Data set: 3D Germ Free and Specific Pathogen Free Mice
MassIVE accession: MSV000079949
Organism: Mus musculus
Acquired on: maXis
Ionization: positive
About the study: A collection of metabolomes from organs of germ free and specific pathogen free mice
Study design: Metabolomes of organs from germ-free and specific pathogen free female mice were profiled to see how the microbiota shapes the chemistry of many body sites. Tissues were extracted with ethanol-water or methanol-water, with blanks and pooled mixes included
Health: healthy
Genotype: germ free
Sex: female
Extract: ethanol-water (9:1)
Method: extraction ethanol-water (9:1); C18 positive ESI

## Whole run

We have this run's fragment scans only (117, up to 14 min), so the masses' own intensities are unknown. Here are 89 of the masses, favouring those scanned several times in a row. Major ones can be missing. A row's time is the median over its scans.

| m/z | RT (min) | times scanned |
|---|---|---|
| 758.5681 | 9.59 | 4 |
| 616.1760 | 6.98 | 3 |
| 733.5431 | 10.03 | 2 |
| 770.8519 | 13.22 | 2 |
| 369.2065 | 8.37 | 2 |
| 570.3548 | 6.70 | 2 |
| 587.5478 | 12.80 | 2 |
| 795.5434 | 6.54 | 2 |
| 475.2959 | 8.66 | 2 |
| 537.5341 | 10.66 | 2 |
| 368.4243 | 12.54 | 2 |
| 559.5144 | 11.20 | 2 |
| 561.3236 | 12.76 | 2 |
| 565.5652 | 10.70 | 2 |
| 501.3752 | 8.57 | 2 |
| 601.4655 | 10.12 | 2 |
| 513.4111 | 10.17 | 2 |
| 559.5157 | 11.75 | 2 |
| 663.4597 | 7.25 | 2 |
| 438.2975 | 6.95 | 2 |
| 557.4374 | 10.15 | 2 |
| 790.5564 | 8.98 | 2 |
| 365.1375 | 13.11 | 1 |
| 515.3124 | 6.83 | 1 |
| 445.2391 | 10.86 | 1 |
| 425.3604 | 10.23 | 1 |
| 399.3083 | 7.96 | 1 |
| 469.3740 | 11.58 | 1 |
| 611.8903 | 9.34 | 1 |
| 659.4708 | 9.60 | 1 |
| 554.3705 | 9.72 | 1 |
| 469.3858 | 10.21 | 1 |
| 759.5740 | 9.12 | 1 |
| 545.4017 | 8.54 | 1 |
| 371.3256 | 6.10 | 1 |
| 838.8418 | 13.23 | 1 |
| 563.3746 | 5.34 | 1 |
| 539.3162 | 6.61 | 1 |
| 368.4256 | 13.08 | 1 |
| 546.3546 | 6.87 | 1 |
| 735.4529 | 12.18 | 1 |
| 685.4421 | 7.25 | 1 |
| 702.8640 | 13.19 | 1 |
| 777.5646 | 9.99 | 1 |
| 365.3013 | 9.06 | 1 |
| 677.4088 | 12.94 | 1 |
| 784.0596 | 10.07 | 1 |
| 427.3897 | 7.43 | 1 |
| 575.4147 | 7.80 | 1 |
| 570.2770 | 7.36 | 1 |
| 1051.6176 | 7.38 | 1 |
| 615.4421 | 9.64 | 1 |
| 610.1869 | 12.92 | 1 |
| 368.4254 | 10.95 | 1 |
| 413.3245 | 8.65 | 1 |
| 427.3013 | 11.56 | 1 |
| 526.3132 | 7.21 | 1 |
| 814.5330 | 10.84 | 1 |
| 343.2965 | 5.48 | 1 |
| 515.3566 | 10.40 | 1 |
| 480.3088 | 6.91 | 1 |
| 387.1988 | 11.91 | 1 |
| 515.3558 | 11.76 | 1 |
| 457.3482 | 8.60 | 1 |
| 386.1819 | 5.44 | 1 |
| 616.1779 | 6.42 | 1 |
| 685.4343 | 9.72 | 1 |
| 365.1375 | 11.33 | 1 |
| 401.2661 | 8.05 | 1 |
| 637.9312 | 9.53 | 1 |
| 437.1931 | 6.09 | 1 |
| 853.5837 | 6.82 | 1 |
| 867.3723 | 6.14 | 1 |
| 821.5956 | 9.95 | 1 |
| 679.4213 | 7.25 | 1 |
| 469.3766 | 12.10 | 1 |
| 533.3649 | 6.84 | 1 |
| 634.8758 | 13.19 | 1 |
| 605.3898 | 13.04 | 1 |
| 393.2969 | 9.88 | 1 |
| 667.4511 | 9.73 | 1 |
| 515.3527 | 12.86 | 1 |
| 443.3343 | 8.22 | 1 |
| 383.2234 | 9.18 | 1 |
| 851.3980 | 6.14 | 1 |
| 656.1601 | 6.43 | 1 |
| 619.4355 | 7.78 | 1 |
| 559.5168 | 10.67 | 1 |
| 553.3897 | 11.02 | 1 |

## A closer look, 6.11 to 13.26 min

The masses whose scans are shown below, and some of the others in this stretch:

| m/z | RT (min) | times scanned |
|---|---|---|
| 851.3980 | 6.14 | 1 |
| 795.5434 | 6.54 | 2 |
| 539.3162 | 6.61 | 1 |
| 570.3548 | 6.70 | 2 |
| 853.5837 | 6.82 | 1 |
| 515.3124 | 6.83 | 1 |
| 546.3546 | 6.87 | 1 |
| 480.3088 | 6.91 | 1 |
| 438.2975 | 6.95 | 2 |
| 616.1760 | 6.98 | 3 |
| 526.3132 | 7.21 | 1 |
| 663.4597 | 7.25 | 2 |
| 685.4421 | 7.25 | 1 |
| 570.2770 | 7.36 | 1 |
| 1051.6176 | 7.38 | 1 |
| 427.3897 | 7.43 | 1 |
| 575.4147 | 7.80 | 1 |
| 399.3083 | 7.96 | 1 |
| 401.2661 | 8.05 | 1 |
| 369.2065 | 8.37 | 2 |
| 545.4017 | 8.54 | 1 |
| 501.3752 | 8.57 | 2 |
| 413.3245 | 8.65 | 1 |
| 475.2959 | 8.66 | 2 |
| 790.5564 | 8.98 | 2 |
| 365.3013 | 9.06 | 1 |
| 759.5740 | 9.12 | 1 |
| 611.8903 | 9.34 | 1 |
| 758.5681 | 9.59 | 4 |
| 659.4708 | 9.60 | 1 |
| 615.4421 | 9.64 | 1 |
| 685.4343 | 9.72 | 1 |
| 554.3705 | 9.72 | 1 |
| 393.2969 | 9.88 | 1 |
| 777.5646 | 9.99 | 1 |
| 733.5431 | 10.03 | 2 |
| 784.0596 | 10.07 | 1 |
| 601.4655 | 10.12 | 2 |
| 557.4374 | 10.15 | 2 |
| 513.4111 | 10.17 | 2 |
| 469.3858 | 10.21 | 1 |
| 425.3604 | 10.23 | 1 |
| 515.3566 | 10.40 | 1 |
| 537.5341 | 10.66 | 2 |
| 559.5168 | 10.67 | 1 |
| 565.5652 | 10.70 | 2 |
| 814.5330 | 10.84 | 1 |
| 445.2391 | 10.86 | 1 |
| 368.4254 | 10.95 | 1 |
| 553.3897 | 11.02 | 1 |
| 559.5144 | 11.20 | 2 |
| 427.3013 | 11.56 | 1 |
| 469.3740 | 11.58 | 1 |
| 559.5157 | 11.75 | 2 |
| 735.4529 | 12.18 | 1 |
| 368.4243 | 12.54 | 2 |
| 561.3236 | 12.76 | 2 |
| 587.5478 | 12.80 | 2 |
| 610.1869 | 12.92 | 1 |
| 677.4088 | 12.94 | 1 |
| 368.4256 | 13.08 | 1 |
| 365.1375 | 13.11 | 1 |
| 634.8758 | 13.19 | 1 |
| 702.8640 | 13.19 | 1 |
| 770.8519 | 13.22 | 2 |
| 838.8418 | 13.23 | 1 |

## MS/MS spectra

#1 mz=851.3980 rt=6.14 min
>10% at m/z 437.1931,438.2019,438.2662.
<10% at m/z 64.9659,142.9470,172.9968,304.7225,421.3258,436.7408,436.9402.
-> Tentative composition C48H60NaO12+. This scan alone may not settle the call.

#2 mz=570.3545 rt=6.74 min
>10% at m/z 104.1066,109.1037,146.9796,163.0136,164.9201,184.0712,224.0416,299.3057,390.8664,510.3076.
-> The ion is C30H53NO7P+. This scan alone may not settle the call.

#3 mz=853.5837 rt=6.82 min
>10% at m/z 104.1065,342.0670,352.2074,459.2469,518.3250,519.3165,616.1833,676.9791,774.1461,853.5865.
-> By mass alone: 104.1065 C5H14NO+.

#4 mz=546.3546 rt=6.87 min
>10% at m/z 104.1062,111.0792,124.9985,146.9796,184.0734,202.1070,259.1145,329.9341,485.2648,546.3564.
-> Likely formula C28H52NO7P ([M+H]+, ion C28H53NO7P+). Likely class: Glycerophospholipids.
Peaks: 104.1062 C5H14NO+; 184.0734 C5H15NO4P+; 202.1070 C9H16NO4+; 546.3564 C28H53NO7P+ (precursor)

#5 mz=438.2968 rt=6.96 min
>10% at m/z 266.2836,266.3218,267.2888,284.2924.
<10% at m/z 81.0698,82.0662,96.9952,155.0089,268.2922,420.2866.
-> Likely the lipid LPE O-16:1 (C21H44NO6P, [M+H]+).
Peaks: 81.0698 C6H9+; 266.2836 C18H36N+; 420.2866 C21H43NO5P+

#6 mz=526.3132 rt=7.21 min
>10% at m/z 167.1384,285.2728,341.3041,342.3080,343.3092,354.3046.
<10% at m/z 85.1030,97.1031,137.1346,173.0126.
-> Tentative composition C24H49NO9P+. Likely class: Glycerophospholipids.
Peaks: 341.3041 C21H41O3+

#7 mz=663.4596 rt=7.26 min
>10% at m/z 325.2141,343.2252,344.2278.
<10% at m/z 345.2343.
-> The ion is C40H64NaO6+. This scan alone may not settle the call.
Peaks: 325.2141 C20H30NaO2+

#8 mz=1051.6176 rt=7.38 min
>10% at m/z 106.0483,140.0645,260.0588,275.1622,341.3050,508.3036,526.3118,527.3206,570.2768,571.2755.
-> Tentative composition C48H97N2O18P2+. This scan alone may not settle the call. Much of the strong signal is not assigned to this ion.

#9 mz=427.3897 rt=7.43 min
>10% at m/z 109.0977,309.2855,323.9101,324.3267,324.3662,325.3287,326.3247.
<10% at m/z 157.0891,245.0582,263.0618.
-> Likely formula C25H50N2O3 ([M+H]+, ion C25H51N2O3+).

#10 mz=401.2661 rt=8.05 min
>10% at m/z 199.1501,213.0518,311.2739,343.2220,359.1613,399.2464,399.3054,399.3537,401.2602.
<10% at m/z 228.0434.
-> Tentative composition C23H38NaO4+. This ion alone may not settle the call. Much of the strong signal is not assigned to this ion.

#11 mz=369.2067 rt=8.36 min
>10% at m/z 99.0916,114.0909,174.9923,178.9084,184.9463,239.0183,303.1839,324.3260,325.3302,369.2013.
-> By mass alone: 99.0916 C5H11N2+.

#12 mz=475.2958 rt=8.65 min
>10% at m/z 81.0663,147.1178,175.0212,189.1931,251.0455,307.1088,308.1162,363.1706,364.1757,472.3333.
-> Likely formula C28H43O4P ([M+H]+, ion C28H44O4P+). Likely class: Organic phosphoric acids and derivatives.
Peaks: 147.1178 C11H15+; 251.0455 C12H12O4P+; 307.1088 C16H20O4P+; 308.1162 C16H21O4P+•; 363.1706 C20H28O4P+
Structure candidates for C28H43O4P [M+H]+, most likely first: CC(C)(C)CC(C)(C)c1ccc(OP(=O)(O)Oc2ccc(C(C)(C)CC(C)(C)C)cc2)cc1 0.31; bis(4-tert-butylphenyl) 2-ethylhexyl phosphate, CCCCC(CC)COP(=O)(Oc1ccc(C(C)(C)C)cc1)Oc1ccc(C(C)(C)C)cc1 0.16; bis(4-octylphenyl) hydrogen phosphate, CCCCCCCCc1ccc(OP(=O)(O)Oc2ccc(CCCCCCCC)cc2)cc1 0.07; bis(2,4-ditert-butylphenyl) hydrogen phosphate, CC(C)(C)c1ccc(OP(=O)(O)Oc2ccc(C(C)(C)C)cc2C(C)(C)C)c(C(C)(C)C)c1 0.05; bis[4-(2-methylheptan-2-yl)phenyl] hydrogen phosphate, CCCCCC(C)(C)c1ccc(OP(=O)(O)Oc2ccc(C(C)(C)CCCCC)cc2)cc1 0.04; none of these 0.37

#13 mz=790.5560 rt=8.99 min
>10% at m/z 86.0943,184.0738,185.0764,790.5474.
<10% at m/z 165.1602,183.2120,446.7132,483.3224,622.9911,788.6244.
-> Tentatively the lipid PC 34:2;O2 (C42H80NO10P, [M+H]+).
Peaks: 184.0738 C5H15NO4P+; 483.3224 C27H48O5P+

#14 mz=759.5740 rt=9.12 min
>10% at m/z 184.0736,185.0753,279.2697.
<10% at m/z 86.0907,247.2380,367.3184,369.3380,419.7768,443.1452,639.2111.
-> Tentatively the lipid PC 34:2 (C42H80NO8P, [M+H]+). The selected precursor is its M+1 isotope peak.

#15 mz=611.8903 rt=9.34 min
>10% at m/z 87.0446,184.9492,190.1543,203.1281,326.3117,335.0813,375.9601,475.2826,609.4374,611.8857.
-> By mass alone: 87.0446 C4H7O2+.

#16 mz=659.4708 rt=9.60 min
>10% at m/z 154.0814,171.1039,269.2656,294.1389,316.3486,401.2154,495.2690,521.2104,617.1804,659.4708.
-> Tentative composition C34H68NaO10+. This ion alone may not settle the call. Much of the strong signal is not assigned to this ion.

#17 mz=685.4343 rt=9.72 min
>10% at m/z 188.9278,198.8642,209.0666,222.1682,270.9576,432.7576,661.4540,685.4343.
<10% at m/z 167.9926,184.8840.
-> The ion is C42H63NaO4P+. This ion alone may not settle the call.

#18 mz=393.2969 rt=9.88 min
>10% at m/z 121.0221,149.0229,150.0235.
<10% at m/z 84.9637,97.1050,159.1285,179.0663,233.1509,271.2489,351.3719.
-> The ion is C22H42NaO4+. This scan alone may not settle the call.

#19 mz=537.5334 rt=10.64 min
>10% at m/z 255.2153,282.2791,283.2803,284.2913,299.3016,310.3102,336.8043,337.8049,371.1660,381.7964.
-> Tentative composition C34H69N2O2+. Much of the strong signal is not assigned to this ion.

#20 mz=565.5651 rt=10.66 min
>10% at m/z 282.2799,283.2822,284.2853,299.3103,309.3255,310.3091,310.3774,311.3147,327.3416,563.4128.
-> Tentative composition C36H73N2O2+. Much of the strong signal is not assigned to this ion.

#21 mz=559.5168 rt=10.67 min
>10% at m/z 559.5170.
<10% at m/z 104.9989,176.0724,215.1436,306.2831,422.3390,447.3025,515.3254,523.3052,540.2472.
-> Tentative composition C34H68N2NaO2+. This ion alone may not settle the call.

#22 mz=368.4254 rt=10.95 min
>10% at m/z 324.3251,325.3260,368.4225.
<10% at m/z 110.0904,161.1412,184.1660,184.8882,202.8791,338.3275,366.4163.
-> Tentative composition C25H54N+. This scan alone may not settle the call.

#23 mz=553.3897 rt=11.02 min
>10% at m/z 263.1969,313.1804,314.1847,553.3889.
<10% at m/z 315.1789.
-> Tentative composition C30H58NaO5S+.
Peaks: 263.1969 C15H28NaO2+; 313.1804 C15H30NaO3S+; 553.3889 C30H58NaO5S+ (precursor)
Structure candidates for C30H58O5S [M+Na]+, most likely first: Didodecyl 3,3'-sulphinylbispropionate, CCCCCCCCCCCCOC(=O)CC[S+]([O-])CCC(=O)OCCCCCCCCCCCC 0.35; none of these 0.65

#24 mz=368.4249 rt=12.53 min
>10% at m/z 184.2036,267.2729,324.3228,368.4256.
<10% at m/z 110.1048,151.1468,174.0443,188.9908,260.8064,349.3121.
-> Tentative composition C25H54N+. This scan alone may not settle the call.

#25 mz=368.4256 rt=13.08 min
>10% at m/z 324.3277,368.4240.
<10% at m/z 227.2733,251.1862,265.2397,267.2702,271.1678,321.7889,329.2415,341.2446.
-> Tentative composition C25H54N+. This scan alone may not settle the call.

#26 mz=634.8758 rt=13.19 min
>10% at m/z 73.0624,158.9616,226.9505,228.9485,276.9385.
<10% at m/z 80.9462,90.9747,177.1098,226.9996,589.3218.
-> Likely salt cluster ion.

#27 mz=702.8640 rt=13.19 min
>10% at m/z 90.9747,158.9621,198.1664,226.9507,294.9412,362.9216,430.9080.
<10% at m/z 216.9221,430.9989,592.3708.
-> Likely salt cluster ion. This scan alone may not settle the call.

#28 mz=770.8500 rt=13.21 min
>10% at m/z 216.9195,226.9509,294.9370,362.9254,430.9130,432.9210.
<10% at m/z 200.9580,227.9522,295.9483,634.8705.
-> Likely salt cluster ion. This scan alone may not settle the call.

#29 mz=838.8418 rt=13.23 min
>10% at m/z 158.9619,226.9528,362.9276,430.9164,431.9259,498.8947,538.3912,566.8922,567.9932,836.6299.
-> Likely salt cluster ion. This scan alone may not settle the call.

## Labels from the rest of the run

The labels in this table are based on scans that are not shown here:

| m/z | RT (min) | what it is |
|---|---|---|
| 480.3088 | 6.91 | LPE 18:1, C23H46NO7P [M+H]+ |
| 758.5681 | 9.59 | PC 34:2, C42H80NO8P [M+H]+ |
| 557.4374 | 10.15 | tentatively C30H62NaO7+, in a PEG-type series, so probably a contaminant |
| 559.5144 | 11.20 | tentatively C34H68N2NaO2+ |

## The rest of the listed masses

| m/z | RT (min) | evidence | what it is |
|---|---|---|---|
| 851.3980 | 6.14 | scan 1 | tentatively C48H60NaO12+ |
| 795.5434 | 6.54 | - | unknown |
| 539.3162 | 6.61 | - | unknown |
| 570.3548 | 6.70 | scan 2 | probably C30H53NO7P+ |
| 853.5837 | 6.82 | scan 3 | unknown |
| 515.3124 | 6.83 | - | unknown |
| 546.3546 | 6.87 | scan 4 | probably C28H52NO7P [M+H]+ |
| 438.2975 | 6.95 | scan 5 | likely LPE O-16:1, C21H44NO6P [M+H]+ |
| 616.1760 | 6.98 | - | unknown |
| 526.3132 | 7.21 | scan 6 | tentatively C24H49NO9P+ |
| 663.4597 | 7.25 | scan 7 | probably C40H64NaO6+ |
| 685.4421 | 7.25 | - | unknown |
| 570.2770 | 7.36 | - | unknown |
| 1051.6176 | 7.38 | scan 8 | tentatively C48H97N2O18P2+ (the spectrum may be mixed) |
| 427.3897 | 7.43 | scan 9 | probably C25H50N2O3 [M+H]+ |
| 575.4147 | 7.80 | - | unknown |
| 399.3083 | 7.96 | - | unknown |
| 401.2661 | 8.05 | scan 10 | tentatively C23H38NaO4+ (the spectrum may be mixed) |
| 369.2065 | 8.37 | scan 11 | unknown |
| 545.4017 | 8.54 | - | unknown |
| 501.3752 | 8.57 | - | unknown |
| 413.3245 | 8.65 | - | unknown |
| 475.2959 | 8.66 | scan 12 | probably C28H43O4P [M+H]+ |
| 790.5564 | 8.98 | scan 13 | tentatively PC 34:2;O2, C42H80NO10P [M+H]+ |
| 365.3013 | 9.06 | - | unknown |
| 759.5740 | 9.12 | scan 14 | perhaps an isotope peak of C42H81NO8P+ |
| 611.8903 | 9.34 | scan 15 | unknown |
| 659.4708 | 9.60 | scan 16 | tentatively C34H68NaO10+ (the spectrum may be mixed) |
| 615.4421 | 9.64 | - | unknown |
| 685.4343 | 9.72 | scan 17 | probably C42H63NaO4P+ |
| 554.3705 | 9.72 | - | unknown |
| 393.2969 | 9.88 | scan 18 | probably C22H42NaO4+ |
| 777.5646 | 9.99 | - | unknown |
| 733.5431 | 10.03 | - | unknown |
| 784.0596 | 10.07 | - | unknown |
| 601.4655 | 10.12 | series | likely a PEG-type polymer or detergent, one of a series with steps of C2H4O |
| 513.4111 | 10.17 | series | likely a PEG-type polymer or detergent, one of a series with steps of C2H4O |
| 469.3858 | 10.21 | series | likely a PEG-type polymer or detergent, one of a series with steps of C2H4O |
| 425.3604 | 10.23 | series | likely a PEG-type polymer or detergent, one of a series with steps of C2H4O |
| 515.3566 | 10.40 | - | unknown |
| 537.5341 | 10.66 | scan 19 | tentatively C34H69N2O2+ (the spectrum may be mixed) |
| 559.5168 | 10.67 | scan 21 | tentatively C34H68N2NaO2+ |
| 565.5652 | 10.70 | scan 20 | tentatively C36H73N2O2+ (the spectrum may be mixed) |
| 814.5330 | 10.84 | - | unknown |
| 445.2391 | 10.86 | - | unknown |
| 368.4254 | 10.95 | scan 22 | tentatively C25H54N+ |
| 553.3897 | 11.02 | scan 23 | tentatively C30H58NaO5S+ |
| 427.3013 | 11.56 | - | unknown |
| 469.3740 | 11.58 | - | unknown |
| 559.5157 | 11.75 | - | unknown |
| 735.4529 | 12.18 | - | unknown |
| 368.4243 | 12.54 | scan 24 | tentatively C25H54N+ |
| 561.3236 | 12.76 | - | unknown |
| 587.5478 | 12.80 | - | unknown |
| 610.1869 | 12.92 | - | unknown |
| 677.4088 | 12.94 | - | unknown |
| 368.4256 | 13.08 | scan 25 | tentatively C25H54N+ |
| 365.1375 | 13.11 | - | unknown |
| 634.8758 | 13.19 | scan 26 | probably a salt cluster ion |
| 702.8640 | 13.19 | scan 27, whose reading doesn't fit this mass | unknown |
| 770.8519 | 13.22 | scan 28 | probably a salt cluster ion |
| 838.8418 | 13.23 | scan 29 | probably a salt cluster ion |